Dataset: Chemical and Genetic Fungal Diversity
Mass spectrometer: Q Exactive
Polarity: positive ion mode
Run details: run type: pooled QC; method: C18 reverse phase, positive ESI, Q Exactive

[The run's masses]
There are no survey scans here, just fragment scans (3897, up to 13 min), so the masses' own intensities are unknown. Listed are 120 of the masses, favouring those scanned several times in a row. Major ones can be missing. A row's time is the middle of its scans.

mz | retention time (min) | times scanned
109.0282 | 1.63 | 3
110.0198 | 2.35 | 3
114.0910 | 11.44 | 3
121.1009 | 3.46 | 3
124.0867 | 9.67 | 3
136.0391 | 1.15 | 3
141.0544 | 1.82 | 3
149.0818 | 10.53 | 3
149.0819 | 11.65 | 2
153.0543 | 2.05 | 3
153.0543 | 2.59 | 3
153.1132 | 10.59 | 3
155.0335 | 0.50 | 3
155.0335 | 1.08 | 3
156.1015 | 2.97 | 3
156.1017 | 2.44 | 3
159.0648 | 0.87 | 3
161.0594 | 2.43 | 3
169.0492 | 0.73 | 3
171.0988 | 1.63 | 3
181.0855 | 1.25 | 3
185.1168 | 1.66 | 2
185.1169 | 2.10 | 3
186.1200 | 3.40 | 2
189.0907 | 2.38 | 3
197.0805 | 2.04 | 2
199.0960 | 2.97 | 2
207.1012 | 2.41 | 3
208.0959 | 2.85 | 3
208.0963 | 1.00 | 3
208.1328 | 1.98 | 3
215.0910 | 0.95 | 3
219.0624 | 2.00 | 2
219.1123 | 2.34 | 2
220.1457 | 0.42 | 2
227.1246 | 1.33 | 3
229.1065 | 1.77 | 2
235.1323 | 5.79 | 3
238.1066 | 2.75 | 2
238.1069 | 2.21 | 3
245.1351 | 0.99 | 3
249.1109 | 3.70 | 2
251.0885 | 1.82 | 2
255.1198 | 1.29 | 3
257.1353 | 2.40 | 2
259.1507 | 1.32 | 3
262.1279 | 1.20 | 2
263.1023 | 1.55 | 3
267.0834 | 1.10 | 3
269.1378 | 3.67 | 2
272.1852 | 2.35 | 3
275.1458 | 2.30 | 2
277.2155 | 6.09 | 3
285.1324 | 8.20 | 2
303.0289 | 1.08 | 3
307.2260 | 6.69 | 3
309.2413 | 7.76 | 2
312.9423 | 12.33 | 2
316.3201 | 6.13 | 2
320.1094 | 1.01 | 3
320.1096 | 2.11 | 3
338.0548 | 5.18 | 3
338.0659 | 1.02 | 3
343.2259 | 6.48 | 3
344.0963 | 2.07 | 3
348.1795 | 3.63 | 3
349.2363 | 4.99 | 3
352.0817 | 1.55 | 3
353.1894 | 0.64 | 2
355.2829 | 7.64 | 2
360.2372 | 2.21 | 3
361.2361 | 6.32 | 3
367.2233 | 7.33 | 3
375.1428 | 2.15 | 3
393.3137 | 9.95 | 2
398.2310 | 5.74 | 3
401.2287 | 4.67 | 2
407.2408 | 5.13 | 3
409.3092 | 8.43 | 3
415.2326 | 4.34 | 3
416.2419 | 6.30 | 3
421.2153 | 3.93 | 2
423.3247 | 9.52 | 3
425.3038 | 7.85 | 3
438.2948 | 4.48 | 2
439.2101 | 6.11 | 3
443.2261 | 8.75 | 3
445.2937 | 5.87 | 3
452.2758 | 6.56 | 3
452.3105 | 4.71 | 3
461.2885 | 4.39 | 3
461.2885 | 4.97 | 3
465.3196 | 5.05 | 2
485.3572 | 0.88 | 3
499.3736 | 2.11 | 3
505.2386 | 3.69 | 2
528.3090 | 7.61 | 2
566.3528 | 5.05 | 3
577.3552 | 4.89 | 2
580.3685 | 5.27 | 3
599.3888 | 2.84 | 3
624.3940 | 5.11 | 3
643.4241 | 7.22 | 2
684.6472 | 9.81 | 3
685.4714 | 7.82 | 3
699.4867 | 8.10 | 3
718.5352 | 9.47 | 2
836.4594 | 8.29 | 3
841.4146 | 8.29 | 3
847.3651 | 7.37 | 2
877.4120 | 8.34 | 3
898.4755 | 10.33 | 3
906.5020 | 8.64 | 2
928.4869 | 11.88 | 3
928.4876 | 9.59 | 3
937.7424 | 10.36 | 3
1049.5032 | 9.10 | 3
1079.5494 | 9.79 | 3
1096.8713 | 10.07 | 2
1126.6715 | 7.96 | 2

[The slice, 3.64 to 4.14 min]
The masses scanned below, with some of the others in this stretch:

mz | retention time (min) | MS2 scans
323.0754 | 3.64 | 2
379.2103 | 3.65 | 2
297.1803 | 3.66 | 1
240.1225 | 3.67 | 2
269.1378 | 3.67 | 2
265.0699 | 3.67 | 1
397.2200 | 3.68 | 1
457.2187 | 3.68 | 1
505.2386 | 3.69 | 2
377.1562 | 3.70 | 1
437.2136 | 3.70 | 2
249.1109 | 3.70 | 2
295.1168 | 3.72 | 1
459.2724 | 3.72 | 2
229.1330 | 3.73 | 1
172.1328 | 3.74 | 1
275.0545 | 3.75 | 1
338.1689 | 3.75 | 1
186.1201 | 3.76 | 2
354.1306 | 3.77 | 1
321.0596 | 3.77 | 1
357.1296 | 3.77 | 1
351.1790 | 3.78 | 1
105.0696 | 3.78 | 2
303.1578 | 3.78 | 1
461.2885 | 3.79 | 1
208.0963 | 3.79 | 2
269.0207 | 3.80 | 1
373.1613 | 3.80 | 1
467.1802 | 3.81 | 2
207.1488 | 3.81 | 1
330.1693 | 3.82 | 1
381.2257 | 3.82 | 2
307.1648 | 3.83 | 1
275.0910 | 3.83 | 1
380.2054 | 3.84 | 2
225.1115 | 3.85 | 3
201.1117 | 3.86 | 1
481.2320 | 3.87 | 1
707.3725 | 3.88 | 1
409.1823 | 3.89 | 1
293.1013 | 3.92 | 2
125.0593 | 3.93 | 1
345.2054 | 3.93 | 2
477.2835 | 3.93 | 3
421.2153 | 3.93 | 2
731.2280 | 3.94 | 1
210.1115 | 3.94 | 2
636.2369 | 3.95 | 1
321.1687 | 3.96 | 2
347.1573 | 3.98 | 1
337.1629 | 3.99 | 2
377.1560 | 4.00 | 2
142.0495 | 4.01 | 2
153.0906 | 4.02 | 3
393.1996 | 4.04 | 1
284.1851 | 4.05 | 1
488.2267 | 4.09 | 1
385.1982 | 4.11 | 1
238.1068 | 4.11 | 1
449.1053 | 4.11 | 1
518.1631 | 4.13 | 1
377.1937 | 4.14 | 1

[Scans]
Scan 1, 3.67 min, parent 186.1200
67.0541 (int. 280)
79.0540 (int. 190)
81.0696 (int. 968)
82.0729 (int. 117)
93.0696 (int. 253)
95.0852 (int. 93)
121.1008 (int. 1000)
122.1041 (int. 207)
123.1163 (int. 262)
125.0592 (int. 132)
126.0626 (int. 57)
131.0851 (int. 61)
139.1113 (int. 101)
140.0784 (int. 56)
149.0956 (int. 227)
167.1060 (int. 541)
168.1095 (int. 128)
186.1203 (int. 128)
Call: Ion C10H17O3+, likely [M+H]+ of C10H16O3; structure open. What was isolated is the M+1 isotope of that ion. Estimated probability 0.88.

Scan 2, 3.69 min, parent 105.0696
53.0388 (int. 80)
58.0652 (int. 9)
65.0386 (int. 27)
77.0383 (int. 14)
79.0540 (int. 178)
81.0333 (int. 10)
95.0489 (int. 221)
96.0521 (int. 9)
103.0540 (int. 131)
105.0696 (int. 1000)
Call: Ion formula C8H9+; adduct and structure open.

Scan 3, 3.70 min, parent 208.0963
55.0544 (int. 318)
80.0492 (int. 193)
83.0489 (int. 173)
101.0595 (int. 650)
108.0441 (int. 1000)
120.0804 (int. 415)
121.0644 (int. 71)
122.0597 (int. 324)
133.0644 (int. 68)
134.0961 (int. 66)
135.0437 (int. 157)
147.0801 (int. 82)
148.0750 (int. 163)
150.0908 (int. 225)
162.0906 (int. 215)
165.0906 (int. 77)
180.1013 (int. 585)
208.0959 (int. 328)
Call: Ion formula C11H14NO3+; adduct and structure open. Estimated probability 0.99.
Assigned peaks: 208.0959 precursor; 180.1013 C10H14NO2+ loss of CO; 165.0906 C10H13O2+ loss of HNCO; 162.0906 C10H12NO+ loss of CH2O2; 150.0908 C9H12NO+ loss of C2H2O2; 148.0750 C9H10NO+ loss of C2H4O2; 147.0801 C10H11O+ loss of CH3NO2; 135.0437 C8H7O2+ loss of C3H7NO; 134.0961 C9H12N+ loss of C2H2O3; 133.0644 C9H9O+ loss of C2H5NO2; 122.0597 C7H8NO+ loss of C4H6O2; 121.0644 C8H9O+ loss of C3H5NO2; 120.0804 C8H10N+ loss of C3H4O3; 108.0441 C6H6NO+ loss of C5H8O2; 101.0595 C5H9O2+ loss of C6H5NO; 83.0489 C5H7O+ loss of C6H7NO2; 80.0492 C5H6N+ loss of C6H8O3; 55.0544 C4H7+ loss of C7H7NO3

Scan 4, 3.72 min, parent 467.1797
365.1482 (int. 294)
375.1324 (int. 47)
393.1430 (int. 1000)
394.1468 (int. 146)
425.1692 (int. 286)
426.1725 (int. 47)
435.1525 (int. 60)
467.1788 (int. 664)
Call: Ion C25H27N2O7+, likely [M+H]+ of C25H26N2O7; structure open. This scan alone may not settle the call. Estimated probability 0.72.
Assigned peaks: 467.1788 precursor; 435.1525 C24H23N2O6+ loss of CH4O; 425.1692 C23H25N2O6+ loss of C2H2O; 393.1430 C22H21N2O5+ loss of C3H6O2; 375.1324 C22H19N2O4+ loss of C3H8O3; 365.1482 C21H21N2O4+ loss of C4H6O3

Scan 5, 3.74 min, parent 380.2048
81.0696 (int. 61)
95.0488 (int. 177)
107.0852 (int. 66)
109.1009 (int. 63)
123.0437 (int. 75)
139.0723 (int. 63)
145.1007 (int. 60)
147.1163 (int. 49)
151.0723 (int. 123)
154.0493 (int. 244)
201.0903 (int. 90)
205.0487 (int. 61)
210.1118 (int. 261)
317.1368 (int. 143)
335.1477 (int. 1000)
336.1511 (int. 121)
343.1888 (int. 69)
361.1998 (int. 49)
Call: Ion formula probably C20H30NO6+. This scan alone may not settle the call. Estimated probability 0.90.
Assigned peaks: 335.1477 C18H23O6+ loss of C2H7N; 317.1368 C18H21O5+; 210.1118 C11H16NO3+ loss of C9H14O3; 205.0487 C11H9O4+ loss of C9H21NO2; 201.0903 C13H13O2+ loss of C7H17NO4; 154.0493 C7H8NO3+; 147.1163 C11H15+; 145.1007 C11H13+; 123.0437 C7H7O2+; 109.1009 C8H13+; 107.0852 C8H11+; 95.0488 C6H7O+; 81.0696 C6H9+

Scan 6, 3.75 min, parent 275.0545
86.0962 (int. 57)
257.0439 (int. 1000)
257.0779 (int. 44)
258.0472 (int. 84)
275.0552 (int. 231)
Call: Ion formula probably C14H11O6+. Estimated probability 0.67.
Assigned peaks: 275.0552 precursor; 257.0439 C14H9O5+ loss of H2O

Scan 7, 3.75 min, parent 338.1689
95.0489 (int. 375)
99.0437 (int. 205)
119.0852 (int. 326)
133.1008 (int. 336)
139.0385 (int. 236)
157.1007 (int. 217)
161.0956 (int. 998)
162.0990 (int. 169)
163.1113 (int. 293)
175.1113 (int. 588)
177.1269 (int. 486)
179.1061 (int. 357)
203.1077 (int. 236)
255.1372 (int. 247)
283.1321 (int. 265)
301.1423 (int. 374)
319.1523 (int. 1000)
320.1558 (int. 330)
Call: Tentative formulas, best first: C16H24N3O5+ 0.58. The first would be C16H23N3O5 as [M+H]+. If C16H24N3O5+: assigned product ions: 179.1061 C11H15O2+, 177.1269 C12H17O+, 175.1113 C12H15O+, 163.1113 C11H15O+, 161.0956 C11H13O+, 157.1007 C12H13+, 139.0385 C7H7O3+, 133.1008 C10H13+, 119.0852 C9H11+, 99.0437 C5H7O2+, 95.0489 C6H7O+. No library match.

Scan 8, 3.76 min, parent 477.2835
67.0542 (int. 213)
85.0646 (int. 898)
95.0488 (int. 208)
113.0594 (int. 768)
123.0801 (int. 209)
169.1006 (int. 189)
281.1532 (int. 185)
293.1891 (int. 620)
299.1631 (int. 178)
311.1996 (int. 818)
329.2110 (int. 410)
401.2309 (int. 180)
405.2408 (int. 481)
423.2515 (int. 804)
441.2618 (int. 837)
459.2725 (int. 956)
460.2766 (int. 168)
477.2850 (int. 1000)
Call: Level 4: C27H41O7+.
Assigned peaks: 477.2850 precursor; 459.2725 C27H39O6+ loss of H2O; 441.2618 C27H37O5+ loss of 2 H2O; 423.2515 C27H35O4+ loss of 3 H2O; 405.2408 C27H33O3+; 401.2309 C24H33O5+ loss of C3H8O2; 329.2110 C21H29O3+ loss of C6H12O4; 311.1996 C21H27O2+ loss of C6H14O5; 299.1631 C19H23O3+ loss of C8H18O4; 169.1006 C13H13+; 123.0801 C8H11O+; 113.0594 C6H9O2+; 95.0488 C6H7O+; 85.0646 C5H9O+; 67.0542 C5H7+

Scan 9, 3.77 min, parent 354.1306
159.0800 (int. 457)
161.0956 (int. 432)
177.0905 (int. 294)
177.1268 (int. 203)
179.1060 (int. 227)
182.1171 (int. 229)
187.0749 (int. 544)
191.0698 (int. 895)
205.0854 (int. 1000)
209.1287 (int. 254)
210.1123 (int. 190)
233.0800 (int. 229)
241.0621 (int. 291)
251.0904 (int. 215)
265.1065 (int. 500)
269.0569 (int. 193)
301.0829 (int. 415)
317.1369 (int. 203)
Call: Likely calcium adduct ion: CaC11H26N2O8+. Estimated probability 0.66.

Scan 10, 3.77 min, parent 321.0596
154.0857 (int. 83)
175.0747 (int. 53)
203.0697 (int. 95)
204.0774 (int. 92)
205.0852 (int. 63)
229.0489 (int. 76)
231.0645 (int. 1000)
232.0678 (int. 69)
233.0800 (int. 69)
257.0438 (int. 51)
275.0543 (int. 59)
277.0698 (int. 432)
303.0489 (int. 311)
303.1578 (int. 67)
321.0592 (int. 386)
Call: Tentatively alternarian acid, COc1cc(O)c(C(=O)O)c(-c2c(C)cc(C(=O)O)oc2=O)c1 or a related isomer (C15H12O8, [M+H]+). Estimated probability 0.55.
Assigned peaks: 321.0592 precursor; 303.0489 C15H11O7+ loss of H2O; 277.0698 C14H13O6+ loss of CO2; 275.0543 C14H11O6+ loss of CH2O2; 257.0438 C14H9O5+ loss of CH2O2 + H2O; 233.0800 C13H13O4+ loss of C2O4; 231.0645 C13H11O4+ loss of C2H2O4; 229.0489 C13H9O4+ loss of C2H4O4; 205.0852 C12H13O3+ loss of C3O5; 203.0697 C12H11O3+ loss of C3H2O5; 175.0747 C11H11O2+ loss of C4H2O6
Chance of each structure for C15H12O8 [M+H]+: alternarian acid, COc1cc(O)c(C(=O)O)c(-c2c(C)cc(C(=O)O)oc2=O)c1 (10%); Alternatain B, COc1cc(O)c(C(=O)O)c(-c2cc(=O)oc(C(=O)O)c2C)c1 (5%); something else (85%)

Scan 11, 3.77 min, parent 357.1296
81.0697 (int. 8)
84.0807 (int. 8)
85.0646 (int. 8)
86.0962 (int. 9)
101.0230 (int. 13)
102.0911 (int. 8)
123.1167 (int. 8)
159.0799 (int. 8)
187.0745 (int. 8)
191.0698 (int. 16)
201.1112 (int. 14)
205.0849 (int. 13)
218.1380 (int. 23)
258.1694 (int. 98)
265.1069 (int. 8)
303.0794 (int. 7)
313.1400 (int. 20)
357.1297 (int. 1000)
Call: Ion formula probably C18H22NaO6+.

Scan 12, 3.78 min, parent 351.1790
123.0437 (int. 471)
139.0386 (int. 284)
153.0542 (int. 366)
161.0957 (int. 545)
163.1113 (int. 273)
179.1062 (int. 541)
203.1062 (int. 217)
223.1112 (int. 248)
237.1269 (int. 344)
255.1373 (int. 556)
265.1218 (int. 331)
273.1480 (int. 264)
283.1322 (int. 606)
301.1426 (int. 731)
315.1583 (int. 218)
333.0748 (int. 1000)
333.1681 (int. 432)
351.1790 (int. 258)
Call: Ion C19H27O6+, likely [M+H]+ of C19H26O6; structure open. Estimated probability 0.84.
Assigned peaks: 351.1790 precursor; 333.1681 C19H25O5+ loss of H2O; 315.1583 C19H23O4+ loss of 2 H2O; 301.1426 C18H21O4+; 283.1322 C18H19O3+; 273.1480 C17H21O3+ loss of C2H6O3; 265.1218 C18H17O2+; 255.1373 C17H19O2+; 237.1269 C17H17O+; 223.1112 C16H15O+; 203.1062 C13H15O2+ loss of C6H12O4; 179.1062 C11H15O2+ loss of C8H12O4; 163.1113 C11H15O+ loss of C8H12O5; 161.0957 C11H13O+ loss of C8H14O5; 153.0542 C8H9O3+ loss of C11H18O3; 139.0386 C7H7O3+; 123.0437 C7H7O2+
Chance of each structure for C19H26O6 [M+H]+: COC(=O)C(C)=CCCC(C)=CCC1(CC(=O)O)CC(=O)CCC1=O (7%); C=C(CCC(=O)O)C1CCC2(C)OC3=C(CC12)C(=O)C(OC)CC3O (in silico) (3%); something else (90%)

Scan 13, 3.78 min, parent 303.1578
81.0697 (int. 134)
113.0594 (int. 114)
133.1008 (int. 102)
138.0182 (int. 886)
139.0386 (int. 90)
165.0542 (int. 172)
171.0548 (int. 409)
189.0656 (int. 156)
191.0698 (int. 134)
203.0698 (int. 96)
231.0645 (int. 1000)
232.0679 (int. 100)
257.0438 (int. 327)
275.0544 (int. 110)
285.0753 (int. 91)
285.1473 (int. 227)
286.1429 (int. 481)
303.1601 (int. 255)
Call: Ion formula C18H23O4+; adduct and structure open. This scan alone may not settle the call.

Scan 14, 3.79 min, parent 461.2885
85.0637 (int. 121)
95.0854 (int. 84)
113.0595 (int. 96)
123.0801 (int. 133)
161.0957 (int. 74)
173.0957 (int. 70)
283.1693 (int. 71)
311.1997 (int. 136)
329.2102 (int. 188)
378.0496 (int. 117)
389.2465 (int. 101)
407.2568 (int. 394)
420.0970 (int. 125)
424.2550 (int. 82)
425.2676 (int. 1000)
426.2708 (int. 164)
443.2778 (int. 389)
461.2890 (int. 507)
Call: Ion formula C27H41O6+; adduct and structure open. Estimated probability 0.98.
Assigned peaks: 461.2890 precursor; 443.2778 C27H39O5+ loss of H2O; 425.2676 C27H37O4+ loss of 2 H2O; 407.2568 C27H35O3+ loss of 3 H2O; 389.2465 C27H33O2+; 329.2102 C21H29O3+ loss of C6H12O3; 311.1997 C21H27O2+ loss of C6H14O4; 283.1693 C19H23O2+ loss of C8H18O4; 173.0957 C12H13O+; 161.0957 C11H13O+; 123.0801 C8H11O+; 113.0595 C6H9O2+; 95.0854 C7H11+; 85.0637 C5H9O+

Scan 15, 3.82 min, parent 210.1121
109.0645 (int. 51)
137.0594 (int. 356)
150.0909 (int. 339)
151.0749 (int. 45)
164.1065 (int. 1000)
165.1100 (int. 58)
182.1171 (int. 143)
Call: Ion formula C11H16NO3+; adduct and structure open. Estimated probability 1.00.
Assigned peaks: 182.1171 C10H16NO2+ loss of CO; 164.1065 C10H14NO+ loss of CH2O2; 151.0749 C9H11O2+ loss of C2H5NO; 150.0909 C9H12NO+ loss of C2H4O2; 137.0594 C8H9O2+ loss of C3H7NO; 109.0645 C7H9O+ loss of C4H7NO2

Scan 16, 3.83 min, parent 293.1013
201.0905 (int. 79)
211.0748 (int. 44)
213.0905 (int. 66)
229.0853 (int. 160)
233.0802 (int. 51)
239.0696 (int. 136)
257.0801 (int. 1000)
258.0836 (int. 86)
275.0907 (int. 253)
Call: C15H16O6, seen as [M+H]+. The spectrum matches Altenuene, COc1cc(O)c2c(c1)C1=CC(O)C(O)CC1(C)OC2=O (MSI level 2).
Assigned peaks: 275.0907 C15H15O5+ loss of H2O; 257.0801 C15H13O4+ loss of 2 H2O; 239.0696 C15H11O3+ loss of 3 H2O; 229.0853 C14H13O3+ loss of CH2O2 + H2O; 213.0905 C14H13O2+ loss of CH4O4; 211.0748 C14H11O2+; 201.0905 C13H13O2+ loss of C2H4O4

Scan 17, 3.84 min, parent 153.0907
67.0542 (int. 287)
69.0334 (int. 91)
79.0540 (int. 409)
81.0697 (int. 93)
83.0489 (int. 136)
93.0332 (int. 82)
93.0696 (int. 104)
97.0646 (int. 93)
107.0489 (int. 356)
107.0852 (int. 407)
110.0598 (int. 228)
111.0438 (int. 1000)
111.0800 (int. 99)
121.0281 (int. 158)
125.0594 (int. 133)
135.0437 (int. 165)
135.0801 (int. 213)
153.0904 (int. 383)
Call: Ion formula C9H13O2+; adduct and structure open. May be an in-source fragment. Estimated probability 1.00.
Assigned peaks: 153.0904 precursor; 135.0801 C9H11O+ loss of H2O; 125.0594 C7H9O2+ loss of C2H4; 111.0800 C7H11O+ loss of C2H2O; 111.0438 C6H7O2+ loss of C3H6; 107.0852 C8H11+ loss of CH2O2; 107.0489 C7H7O+ loss of C2H6O; 97.0646 C6H9O+ loss of C3H4O; 93.0696 C7H9+ loss of C2H4O2; 93.0332 C6H5O+ loss of C3H8O; 83.0489 C5H7O+ loss of C4H6O; 81.0697 C6H9+ loss of C3H4O2; 79.0540 C6H7+ loss of C3H6O2; 69.0334 C4H5O+ loss of C5H8O; 67.0542 C5H7+ loss of C4H6O2

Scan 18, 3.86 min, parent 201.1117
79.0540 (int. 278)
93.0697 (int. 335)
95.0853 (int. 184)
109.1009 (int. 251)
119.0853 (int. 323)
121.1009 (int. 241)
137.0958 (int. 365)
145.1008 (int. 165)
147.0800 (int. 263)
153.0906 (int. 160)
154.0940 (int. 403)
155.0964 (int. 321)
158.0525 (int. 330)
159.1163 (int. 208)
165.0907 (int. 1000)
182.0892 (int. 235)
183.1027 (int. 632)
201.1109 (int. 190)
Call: Ion C10H17O4+, likely [M+H]+ of C10H16O4; structure open. Estimated probability 0.92.
Assigned peaks: 201.1109 precursor; 165.0907 C10H13O2+ loss of 2 H2O; 153.0906 C9H13O2+ loss of CH4O2; 147.0800 C10H11O+ loss of 3 H2O; 137.0958 C9H13O+ loss of CH2O2 + H2O; 121.1009 C9H13+ loss of CH4O4; 119.0853 C9H11+; 109.1009 C8H13+ loss of C2H4O4; 95.0853 C7H11+ loss of C3H6O4; 93.0697 C7H9+ loss of C3H8O4; 79.0540 C6H7+ loss of C4H10O4

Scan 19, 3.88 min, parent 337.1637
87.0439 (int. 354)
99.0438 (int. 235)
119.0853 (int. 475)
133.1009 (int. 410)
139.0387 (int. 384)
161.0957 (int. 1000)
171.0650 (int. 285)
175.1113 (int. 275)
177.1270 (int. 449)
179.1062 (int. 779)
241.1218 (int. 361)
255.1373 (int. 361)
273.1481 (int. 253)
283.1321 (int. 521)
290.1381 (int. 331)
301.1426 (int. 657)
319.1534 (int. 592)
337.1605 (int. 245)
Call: Ion C18H25O6+, likely [M+H]+ of C18H24O6; structure open. Estimated probability 0.73.
Assigned peaks: 337.1605 precursor; 319.1534 C18H23O5+ loss of H2O; 301.1426 C18H21O4+ loss of 2 H2O; 283.1321 C18H19O3+ loss of 3 H2O; 273.1481 C17H21O3+ loss of CH2O2 + H2O; 255.1373 C17H19O2+; 241.1218 C16H17O2+; 179.1062 C11H15O2+ loss of C7H10O4; 177.1270 C12H17O+ loss of C6H8O5; 175.1113 C12H15O+ loss of C6H10O5; 171.0650 C8H11O4+ loss of C10H14O2; 161.0957 C11H13O+ loss of C7H12O5; 139.0387 C7H7O3+ loss of C11H18O3; 133.1009 C10H13+; 119.0853 C9H11+; 99.0438 C5H7O2+; 87.0439 C4H7O2+
Chance of each structure for C18H24O6 [M+H]+: Dihydrotetrodecamycin, CC1OC(=O)C2=C1OC1C(O)C3(O)CCCCC3C(C)(C2=O)C1C (5%); CC(CCC(=O)O)C1=CCC2(C)OC3=C(CC12)C(=O)C(O)CC3O (in silico) (3%); something else (92%)

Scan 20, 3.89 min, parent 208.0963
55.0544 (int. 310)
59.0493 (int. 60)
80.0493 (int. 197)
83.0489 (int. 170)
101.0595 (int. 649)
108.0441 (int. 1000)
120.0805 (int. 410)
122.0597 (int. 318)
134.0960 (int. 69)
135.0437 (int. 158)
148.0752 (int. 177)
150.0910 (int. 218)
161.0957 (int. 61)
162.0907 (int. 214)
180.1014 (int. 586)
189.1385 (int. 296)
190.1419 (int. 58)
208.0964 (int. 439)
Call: Ion formula C11H14NO3+; adduct and structure open. Estimated probability 0.99.
Assigned peaks: 208.0964 precursor; 180.1014 C10H14NO2+ loss of CO; 162.0907 C10H12NO+ loss of CH2O2; 150.0910 C9H12NO+ loss of C2H2O2; 148.0752 C9H10NO+ loss of C2H4O2; 135.0437 C8H7O2+ loss of C3H7NO; 134.0960 C9H12N+ loss of C2H2O3; 122.0597 C7H8NO+ loss of C4H6O2; 120.0805 C8H10N+ loss of C3H4O3; 108.0441 C6H6NO+ loss of C5H8O2; 101.0595 C5H9O2+ loss of C6H5NO; 83.0489 C5H7O+ loss of C6H7NO2; 80.0493 C5H6N+ loss of C6H8O3; 59.0493 C3H7O+ loss of C8H7NO2; 55.0544 C4H7+ loss of C7H7NO3
Chance of each structure: 5-[2-formyl-5-(hydroxymethyl)pyrrol-1-yl]pentanoic acid, O=Cc1ccc(CO)n1CCCCC(=O)O as [M+H-H2O]+ (in silico) (6%); CC(C)C1C(=O)OCc2ccc(C=O)n21 as [M+H]+ (6%); CC(CC(=O)O)Cn1c(C=O)ccc1CO as [M+H-H2O]+ (in silico) (3%); something else (85%)

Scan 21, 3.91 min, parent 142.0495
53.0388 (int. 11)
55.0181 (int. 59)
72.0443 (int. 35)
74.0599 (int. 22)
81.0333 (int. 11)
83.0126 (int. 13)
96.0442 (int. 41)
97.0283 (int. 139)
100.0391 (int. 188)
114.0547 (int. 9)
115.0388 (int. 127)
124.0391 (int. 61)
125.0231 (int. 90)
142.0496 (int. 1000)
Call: Ion C6H8NO3+, likely [M+H]+ of C6H7NO3; structure open. Estimated probability 0.86.
Assigned peaks: 142.0496 precursor; 125.0231 C6H5O3+ loss of NH3; 124.0391 C6H6NO2+ loss of H2O; 115.0388 C5H7O3+ loss of HCN; 114.0547 C5H8NO2+ loss of CO; 100.0391 C4H6NO2+ loss of C2H2O; 97.0283 C5H5O2+ loss of CH3NO; 96.0442 C5H6NO+ loss of CH2O2; 83.0126 C4H3O2+ loss of C2H5NO; 81.0333 C5H5O+ loss of CH3NO2; 72.0443 C3H6NO+ loss of C3H2O2; 55.0181 C3H3O+ loss of C3H5NO2; 53.0388 C4H5+ loss of C2H3NO3
Chance of each structure for C6H7NO3 [M+H]+: azepane-2,4,5-trione, O=C1CC(=O)C(=O)CCN1 (6%); 4-acetyl-3-hydroxy-1,2-dihydropyrrol-5-one, CC(=O)C1=C(O)CNC1=O (4%); 4-hydroxy-6-oxo-2,3-dihydro-1H-pyridine-5-carbaldehyde, O=CC1=C(O)CCNC1=O (3%); 3-acetyl-4-hydroxy-1,2-dihydropyrrol-5-one, CC(=O)C1=C(O)C(=O)NC1 (3%); something else (84%)

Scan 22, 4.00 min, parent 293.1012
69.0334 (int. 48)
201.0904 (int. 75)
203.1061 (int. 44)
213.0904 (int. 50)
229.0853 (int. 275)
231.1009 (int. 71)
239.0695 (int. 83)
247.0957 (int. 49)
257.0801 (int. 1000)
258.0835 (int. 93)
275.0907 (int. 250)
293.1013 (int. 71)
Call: Neutral formula C15H16O6 ([M+H]+); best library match Altenuene, SMILES C1(=O)OC2(C)CC(O)C(O)C=C2c2cc(OC)cc(O)c21. (Benzopyrans).
Assigned peaks: 293.1013 precursor; 275.0907 C15H15O5+ loss of H2O; 257.0801 C15H13O4+ loss of 2 H2O; 247.0957 C14H15O4+ loss of CH2O2; 239.0695 C15H11O3+ loss of 3 H2O; 231.1009 C14H15O3+ loss of CH2O3; 229.0853 C14H13O3+ loss of CH2O2 + H2O; 213.0904 C14H13O2+ loss of CH4O4; 203.1061 C13H15O2+ loss of C2H2O4; 201.0904 C13H13O2+ loss of C2H4O4

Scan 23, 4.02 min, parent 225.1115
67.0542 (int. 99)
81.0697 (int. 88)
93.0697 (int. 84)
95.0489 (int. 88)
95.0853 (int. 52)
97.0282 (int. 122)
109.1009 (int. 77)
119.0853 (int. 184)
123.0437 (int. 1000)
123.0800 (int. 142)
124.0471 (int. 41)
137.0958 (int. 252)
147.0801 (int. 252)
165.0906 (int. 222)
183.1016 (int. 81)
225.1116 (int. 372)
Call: Ion formula C12H17O4+; adduct and structure open. Estimated probability 1.00.
Assigned peaks: 225.1116 precursor; 183.1016 C10H15O3+ loss of C2H2O; 165.0906 C10H13O2+ loss of C2H4O2; 147.0801 C10H11O+ loss of C2H6O3; 137.0958 C9H13O+ loss of C3H4O3; 123.0800 C8H11O+ loss of C4H6O3; 123.0437 C7H7O2+ loss of C5H10O2; 119.0853 C9H11+ loss of C3H6O4; 109.1009 C8H13+ loss of C4H4O4; 97.0282 C5H5O2+ loss of C7H12O2; 95.0853 C7H11+ loss of C5H6O4; 95.0489 C6H7O+ loss of C6H10O3; 93.0697 C7H9+ loss of C5H8O4; 81.0697 C6H9+ loss of C6H8O4; 67.0542 C5H7+ loss of C7H10O4

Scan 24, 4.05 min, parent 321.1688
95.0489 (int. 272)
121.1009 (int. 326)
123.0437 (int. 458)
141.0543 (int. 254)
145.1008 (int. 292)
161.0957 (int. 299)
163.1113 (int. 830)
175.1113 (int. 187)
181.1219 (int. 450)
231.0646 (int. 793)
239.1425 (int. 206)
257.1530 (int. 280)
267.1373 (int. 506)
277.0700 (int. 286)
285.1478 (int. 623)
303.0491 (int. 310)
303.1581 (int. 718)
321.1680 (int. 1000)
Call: Formula C18H24O5 ([M+H]+), rings plus double bonds: 7. No structure assigned.
Assigned peaks: 321.1680 precursor; 303.1581 C18H23O4+ loss of H2O; 285.1478 C18H21O3+ loss of 2 H2O; 267.1373 C18H19O2+ loss of 3 H2O; 257.1530 C17H21O2+ loss of CH2O2 + H2O; 239.1425 C17H19O+; 181.1219 C11H17O2+ loss of C7H8O3; 175.1113 C12H15O+ loss of C6H10O4; 163.1113 C11H15O+ loss of C7H10O4; 161.0957 C11H13O+ loss of C7H12O4; 145.1008 C11H13+ loss of C7H12O5; 141.0543 C7H9O3+ loss of C11H16O2; 123.0437 C7H7O2+ loss of C11H18O3; 121.1009 C9H13+; 95.0489 C6H7O+

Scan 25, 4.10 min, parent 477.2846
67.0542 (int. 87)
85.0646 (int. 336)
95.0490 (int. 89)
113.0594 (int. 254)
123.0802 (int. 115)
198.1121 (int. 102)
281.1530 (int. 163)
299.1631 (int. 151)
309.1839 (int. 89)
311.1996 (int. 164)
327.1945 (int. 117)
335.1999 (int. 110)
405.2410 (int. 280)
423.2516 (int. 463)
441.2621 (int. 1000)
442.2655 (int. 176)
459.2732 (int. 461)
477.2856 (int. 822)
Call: Ion formula C27H41O7+; adduct and structure open. Estimated probability 1.00.
Assigned peaks: 477.2856 precursor; 459.2732 C27H39O6+ loss of H2O; 441.2621 C27H37O5+ loss of 2 H2O; 423.2516 C27H35O4+ loss of 3 H2O; 405.2410 C27H33O3+; 327.1945 C21H27O3+ loss of C6H14O4; 311.1996 C21H27O2+ loss of C6H14O5; 299.1631 C19H23O3+ loss of C8H18O4; 123.0802 C8H11O+; 113.0594 C6H9O2+; 95.0490 C6H7O+; 85.0646 C5H9O+; 67.0542 C5H7+

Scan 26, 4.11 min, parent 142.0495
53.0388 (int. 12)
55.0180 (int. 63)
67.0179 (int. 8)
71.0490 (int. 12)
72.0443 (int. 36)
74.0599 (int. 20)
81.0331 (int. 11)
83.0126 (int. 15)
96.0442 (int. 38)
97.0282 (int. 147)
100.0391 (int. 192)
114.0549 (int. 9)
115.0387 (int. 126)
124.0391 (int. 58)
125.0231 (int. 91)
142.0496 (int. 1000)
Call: Ion C6H8NO3+, likely [M+H]+ of C6H7NO3; structure open. Estimated probability 0.86.
Assigned peaks: 142.0496 precursor; 125.0231 C6H5O3+ loss of NH3; 124.0391 C6H6NO2+ loss of H2O; 115.0387 C5H7O3+ loss of HCN; 114.0549 C5H8NO2+ loss of CO; 100.0391 C4H6NO2+ loss of C2H2O; 97.0282 C5H5O2+ loss of CH3NO; 96.0442 C5H6NO+ loss of CH2O2; 83.0126 C4H3O2+ loss of C2H5NO; 81.0331 C5H5O+ loss of CH3NO2; 72.0443 C3H6NO+ loss of C3H2O2; 71.0490 C4H7O+ loss of C2HNO2; 67.0179 C4H3O+ loss of C2H5NO2; 55.0180 C3H3O+ loss of C3H5NO2; 53.0388 C4H5+ loss of C2H3NO3
Chance of each structure for C6H7NO3 [M+H]+: azepane-2,4,5-trione, O=C1CC(=O)C(=O)CCN1 (6%); 4-acetyl-3-hydroxy-1,2-dihydropyrrol-5-one, CC(=O)C1=C(O)CNC1=O (4%); 4-hydroxy-6-oxo-2,3-dihydro-1H-pyridine-5-carbaldehyde, O=CC1=C(O)CCNC1=O (3%); 3-acetyl-4-hydroxy-1,2-dihydropyrrol-5-one, CC(=O)C1=C(O)C(=O)NC1 (3%); something else (84%)

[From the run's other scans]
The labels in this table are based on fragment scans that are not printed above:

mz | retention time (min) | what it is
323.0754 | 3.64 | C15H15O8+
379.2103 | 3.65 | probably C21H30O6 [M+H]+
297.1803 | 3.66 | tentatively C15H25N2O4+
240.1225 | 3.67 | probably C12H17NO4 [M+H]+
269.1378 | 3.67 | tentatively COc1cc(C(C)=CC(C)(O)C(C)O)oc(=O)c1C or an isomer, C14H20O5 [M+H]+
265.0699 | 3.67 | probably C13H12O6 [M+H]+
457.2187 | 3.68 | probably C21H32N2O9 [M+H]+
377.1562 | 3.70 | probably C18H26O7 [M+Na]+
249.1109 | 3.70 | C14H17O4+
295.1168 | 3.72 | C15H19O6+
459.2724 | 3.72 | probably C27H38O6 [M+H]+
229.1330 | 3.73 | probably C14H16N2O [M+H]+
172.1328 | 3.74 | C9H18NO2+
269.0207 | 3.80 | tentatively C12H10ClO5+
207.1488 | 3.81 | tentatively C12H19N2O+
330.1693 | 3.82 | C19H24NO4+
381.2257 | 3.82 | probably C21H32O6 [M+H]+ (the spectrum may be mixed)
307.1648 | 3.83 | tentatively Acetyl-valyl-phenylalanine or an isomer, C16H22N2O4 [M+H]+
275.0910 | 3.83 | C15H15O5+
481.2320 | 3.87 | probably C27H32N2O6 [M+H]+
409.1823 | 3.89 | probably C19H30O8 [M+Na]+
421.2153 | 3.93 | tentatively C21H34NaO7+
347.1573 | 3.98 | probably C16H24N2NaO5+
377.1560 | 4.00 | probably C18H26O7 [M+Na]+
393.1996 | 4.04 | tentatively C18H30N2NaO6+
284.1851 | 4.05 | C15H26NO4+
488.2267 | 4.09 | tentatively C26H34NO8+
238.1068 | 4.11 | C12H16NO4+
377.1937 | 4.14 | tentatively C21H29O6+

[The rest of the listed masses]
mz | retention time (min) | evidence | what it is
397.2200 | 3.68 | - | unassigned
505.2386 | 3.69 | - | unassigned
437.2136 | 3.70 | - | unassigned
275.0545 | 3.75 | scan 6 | tentatively C14H11O6+
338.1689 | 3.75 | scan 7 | unassigned
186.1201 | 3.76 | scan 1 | perhaps an isotope peak of C10H17O3+
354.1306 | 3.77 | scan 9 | probably a calcium adduct ion
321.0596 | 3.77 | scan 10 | tentatively alternarian acid or an isomer, C15H12O8 [M+H]+
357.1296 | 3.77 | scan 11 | tentatively C18H22NaO6+
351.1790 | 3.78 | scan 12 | probably C19H26O6 [M+H]+
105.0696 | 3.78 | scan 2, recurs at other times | probably C8H9+ (perhaps background, or a peak's tail)
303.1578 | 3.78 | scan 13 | probably C18H23O4+
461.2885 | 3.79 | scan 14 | C27H41O6+
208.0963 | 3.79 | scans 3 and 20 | C11H14NO3+
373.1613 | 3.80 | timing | probably [M+Na]+ of the molecule that gives 351.1790 (C19H26O6)
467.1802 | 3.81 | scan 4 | probably C25H26N2O7 [M+H]+
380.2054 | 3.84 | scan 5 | tentatively C20H30NO6+
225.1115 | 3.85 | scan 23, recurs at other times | C12H17O4+ (perhaps background, or a peak's tail)
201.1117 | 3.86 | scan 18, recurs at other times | probably C10H16O4 [M+H]+ (perhaps background, or a peak's tail)
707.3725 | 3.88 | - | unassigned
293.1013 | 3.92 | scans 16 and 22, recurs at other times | putatively Altenuene, C15H16O6 [M+H]+ (perhaps background, or a peak's tail)
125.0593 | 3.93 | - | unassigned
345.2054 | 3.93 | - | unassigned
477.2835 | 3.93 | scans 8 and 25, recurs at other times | C27H41O7+ (perhaps background, or a peak's tail)
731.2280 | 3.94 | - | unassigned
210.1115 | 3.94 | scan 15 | C11H16NO3+
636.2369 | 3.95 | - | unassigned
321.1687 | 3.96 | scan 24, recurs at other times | probably C18H24O5 [M+H]+ (perhaps background, or a peak's tail)
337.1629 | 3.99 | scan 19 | probably C18H24O6 [M+H]+
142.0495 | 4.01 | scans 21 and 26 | probably C6H7NO3 [M+H]+
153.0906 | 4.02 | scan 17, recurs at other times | C9H13O2+ (perhaps background, or a peak's tail)
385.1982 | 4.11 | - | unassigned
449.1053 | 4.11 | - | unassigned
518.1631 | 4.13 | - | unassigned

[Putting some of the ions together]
- At 3.78 min, 2 masses probably come from one molecule, C19H26O6: 351.1790 [M+H]+ and 373.1613 [M+Na]+.